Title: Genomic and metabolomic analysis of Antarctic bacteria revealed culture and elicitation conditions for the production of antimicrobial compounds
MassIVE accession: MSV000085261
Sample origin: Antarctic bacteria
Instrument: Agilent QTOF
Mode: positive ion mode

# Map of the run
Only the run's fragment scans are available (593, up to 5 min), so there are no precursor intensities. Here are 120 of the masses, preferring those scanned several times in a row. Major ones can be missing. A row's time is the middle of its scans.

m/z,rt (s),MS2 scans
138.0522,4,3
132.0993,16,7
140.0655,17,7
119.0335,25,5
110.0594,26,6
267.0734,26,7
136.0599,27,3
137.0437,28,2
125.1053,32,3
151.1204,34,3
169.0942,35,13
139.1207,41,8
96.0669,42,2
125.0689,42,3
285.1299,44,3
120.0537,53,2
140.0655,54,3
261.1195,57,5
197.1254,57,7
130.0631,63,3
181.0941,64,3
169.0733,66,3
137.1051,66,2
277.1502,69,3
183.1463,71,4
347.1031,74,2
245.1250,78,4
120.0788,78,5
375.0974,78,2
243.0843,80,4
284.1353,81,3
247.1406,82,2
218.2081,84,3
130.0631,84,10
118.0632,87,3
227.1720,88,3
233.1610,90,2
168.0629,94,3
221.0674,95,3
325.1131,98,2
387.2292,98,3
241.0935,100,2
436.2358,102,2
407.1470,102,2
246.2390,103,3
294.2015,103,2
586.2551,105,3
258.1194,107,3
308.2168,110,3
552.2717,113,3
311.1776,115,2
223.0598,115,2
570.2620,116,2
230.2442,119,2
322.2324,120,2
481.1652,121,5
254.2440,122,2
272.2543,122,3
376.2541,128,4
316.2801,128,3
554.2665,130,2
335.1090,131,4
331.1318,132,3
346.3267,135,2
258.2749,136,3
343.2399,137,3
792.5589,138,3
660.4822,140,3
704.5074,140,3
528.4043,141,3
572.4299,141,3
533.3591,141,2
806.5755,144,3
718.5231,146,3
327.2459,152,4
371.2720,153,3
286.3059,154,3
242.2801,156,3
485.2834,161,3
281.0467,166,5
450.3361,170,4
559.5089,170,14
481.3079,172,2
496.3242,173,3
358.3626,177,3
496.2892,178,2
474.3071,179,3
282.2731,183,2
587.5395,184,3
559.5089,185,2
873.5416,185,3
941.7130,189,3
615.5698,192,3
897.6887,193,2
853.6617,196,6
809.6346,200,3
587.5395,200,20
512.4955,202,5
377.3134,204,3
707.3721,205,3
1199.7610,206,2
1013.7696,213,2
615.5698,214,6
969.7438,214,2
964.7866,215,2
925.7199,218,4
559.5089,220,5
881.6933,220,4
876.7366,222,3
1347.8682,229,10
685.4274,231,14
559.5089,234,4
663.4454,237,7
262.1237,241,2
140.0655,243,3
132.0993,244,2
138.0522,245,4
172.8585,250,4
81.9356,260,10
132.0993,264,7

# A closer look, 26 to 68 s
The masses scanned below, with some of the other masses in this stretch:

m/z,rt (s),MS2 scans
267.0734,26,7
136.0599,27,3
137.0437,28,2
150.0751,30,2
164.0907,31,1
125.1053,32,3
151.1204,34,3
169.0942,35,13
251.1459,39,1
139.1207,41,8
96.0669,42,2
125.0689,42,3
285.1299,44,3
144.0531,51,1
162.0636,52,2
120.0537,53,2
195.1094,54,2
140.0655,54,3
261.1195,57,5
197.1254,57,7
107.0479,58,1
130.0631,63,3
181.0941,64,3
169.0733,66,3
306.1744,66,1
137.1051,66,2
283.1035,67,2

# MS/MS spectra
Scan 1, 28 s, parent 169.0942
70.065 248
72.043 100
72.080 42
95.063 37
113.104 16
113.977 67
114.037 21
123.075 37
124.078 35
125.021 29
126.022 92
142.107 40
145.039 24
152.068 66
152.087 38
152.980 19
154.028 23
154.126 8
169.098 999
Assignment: Losses from the precursor: NH3 to 152.068. Fragments with one fitting formula: 72.080 C4H10N+, 72.043 C3H6NO+, 70.065 C4H8N+.

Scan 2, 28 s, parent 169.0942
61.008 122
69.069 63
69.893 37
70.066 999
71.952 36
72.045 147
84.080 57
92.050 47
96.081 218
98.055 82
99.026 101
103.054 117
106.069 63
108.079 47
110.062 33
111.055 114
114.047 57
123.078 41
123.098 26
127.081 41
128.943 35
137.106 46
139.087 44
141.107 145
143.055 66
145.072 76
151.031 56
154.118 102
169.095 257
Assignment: Fragments with one fitting formula: 96.081 C6H10N+, 84.080 C5H10N+, 72.045 C3H6NO+, 70.066 C4H8N+, 69.069 C5H9+.

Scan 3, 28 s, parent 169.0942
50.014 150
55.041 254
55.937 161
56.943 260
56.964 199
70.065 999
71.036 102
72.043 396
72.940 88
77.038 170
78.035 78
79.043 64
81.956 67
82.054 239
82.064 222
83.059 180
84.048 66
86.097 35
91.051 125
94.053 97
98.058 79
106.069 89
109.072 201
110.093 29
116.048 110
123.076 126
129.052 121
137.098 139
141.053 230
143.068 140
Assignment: Fragments with one fitting formula: 72.043 C3H6NO+, 70.065 C4H8N+.

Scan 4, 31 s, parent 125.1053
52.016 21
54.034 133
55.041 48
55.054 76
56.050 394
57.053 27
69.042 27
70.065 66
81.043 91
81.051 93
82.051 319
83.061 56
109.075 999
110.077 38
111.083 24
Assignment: Tentative composition C7H13N2+. Confidence 0.68.

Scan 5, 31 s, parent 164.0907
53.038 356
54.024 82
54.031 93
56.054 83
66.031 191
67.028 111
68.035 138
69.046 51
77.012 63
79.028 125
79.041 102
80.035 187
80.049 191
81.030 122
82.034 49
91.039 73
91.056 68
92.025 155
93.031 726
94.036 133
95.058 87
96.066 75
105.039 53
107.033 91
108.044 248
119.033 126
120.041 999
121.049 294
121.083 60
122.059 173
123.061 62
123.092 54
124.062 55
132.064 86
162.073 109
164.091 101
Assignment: Losses from the precursor: C2H7N to 119.033. Likely 6-dimethylaminopurine, CN(C)c1ncnc2nc[nH]c12 (C7H9N5, [M+H]+). Confidence 0.88.
Ranked candidates for C7H9N5 [M+H]+:
0.88 6-dimethylaminopurine, CN(C)c1ncnc2nc[nH]c12
0.12 other

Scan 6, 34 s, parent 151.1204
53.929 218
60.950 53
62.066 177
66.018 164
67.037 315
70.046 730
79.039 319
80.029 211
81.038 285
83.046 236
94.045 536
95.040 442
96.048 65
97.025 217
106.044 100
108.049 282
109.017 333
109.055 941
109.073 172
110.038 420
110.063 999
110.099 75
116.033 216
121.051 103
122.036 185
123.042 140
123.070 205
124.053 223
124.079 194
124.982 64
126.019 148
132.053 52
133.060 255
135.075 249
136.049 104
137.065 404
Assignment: Losses from the precursor: C3H6 to 109.073. Fragments with one fitting formula: 79.039 C2H7O3+.

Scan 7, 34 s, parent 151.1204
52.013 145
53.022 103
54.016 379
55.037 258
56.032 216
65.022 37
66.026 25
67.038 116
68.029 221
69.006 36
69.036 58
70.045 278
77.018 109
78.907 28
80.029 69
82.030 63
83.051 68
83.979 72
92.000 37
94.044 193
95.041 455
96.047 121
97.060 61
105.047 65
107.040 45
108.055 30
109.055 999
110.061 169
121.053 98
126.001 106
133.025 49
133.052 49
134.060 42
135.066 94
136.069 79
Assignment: No annotation.

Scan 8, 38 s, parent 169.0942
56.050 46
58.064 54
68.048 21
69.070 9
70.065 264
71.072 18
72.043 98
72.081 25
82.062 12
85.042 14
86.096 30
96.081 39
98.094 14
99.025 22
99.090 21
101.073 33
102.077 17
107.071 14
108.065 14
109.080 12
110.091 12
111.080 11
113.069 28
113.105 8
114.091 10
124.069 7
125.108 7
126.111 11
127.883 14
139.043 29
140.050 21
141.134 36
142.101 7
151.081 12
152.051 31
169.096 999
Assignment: Fragments with one fitting formula: 96.081 C6H10N+, 72.043 C3H6NO+, 70.065 C4H8N+, 58.064 C3H8N+, 56.050 C3H6N+.

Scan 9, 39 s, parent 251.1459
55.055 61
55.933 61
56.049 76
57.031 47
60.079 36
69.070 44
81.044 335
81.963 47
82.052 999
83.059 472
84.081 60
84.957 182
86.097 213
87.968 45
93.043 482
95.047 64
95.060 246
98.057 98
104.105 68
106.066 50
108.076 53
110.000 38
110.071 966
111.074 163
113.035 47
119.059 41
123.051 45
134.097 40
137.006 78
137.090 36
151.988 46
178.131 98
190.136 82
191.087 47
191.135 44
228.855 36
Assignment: Fragments with one fitting formula: 86.097 C5H12N+, 84.081 C5H10N+, 56.049 C3H6N+, 55.055 C4H7+.

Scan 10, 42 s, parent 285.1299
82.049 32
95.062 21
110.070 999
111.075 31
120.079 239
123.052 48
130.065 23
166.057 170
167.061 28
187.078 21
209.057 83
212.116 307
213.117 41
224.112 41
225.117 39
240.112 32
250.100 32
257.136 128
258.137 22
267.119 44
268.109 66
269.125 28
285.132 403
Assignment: Losses from the precursor: CO to 257.136.

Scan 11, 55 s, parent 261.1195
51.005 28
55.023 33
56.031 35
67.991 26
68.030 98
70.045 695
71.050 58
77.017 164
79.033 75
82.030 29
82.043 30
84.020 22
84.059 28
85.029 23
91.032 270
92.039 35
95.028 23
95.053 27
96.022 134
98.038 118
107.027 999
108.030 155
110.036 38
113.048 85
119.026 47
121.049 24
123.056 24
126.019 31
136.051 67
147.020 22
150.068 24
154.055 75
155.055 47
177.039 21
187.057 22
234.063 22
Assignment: Tentative composition C14H17N2O3+. A better scan would help confirm this. Some main peaks are unassigned, so the spectrum may be mixed.

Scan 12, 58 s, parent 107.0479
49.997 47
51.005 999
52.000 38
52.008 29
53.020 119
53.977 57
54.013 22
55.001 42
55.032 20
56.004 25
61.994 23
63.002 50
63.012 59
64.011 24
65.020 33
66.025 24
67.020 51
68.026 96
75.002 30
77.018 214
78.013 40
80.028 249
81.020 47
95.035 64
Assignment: Tentative composition C7H7O+. A better scan would help confirm this. Some main peaks are unassigned, so the spectrum may be mixed.

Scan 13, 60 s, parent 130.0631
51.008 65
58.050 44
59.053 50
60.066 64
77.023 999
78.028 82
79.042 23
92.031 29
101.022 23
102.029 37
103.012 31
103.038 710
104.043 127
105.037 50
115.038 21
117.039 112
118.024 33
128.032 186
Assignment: Fragments with one fitting formula: 103.038 C4H7O3+, 77.023 C2H5O3+.

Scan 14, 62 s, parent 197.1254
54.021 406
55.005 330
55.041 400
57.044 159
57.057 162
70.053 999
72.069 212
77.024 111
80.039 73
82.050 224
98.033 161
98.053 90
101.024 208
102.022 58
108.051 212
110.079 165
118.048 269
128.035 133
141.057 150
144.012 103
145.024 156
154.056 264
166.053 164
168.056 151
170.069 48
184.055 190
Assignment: Fragments with one fitting formula: 57.044 C2H5N2+.

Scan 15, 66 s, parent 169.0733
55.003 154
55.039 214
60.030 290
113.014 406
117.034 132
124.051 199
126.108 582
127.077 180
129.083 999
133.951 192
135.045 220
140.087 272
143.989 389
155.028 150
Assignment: The ion is C9H10N2Na+. Another ion of the same compound would help confirm this.

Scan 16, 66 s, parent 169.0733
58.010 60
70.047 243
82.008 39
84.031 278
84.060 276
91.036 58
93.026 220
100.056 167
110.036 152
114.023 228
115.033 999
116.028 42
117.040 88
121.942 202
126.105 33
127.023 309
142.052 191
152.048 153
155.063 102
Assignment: Losses from the precursor: NH3 to 152.048. Tentative composition C9H10N2Na+. Another ion of the same compound would help confirm this.

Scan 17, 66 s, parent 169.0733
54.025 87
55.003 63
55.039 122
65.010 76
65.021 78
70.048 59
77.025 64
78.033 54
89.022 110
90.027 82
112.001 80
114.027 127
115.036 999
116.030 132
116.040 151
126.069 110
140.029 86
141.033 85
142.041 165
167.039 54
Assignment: Tentative composition C9H10N2Na+. Another ion of the same compound would help confirm this. Some main peaks are unassigned, so the spectrum may be mixed.

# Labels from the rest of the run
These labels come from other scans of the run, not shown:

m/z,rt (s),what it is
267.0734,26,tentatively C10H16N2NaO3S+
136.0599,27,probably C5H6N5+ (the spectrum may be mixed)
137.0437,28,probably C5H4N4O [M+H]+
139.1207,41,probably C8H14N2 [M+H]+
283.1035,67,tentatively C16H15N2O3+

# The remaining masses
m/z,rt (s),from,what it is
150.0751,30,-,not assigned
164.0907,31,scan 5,"likely 6-dimethylaminopurine, C7H9N5 [M+H]+"
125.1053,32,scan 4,tentatively C7H13N2+
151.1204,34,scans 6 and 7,not assigned
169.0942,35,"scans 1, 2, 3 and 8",not assigned
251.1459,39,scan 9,not assigned
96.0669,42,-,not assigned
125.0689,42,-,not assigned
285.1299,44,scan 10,not assigned
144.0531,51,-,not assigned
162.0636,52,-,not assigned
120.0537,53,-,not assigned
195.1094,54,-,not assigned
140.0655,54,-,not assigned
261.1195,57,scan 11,tentatively C14H17N2O3+ (the spectrum may be mixed)
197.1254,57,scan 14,not assigned
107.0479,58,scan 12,tentatively C7H7O+ (the spectrum may be mixed)
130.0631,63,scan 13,not assigned
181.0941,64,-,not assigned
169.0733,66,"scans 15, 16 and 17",probably C9H10N2Na+
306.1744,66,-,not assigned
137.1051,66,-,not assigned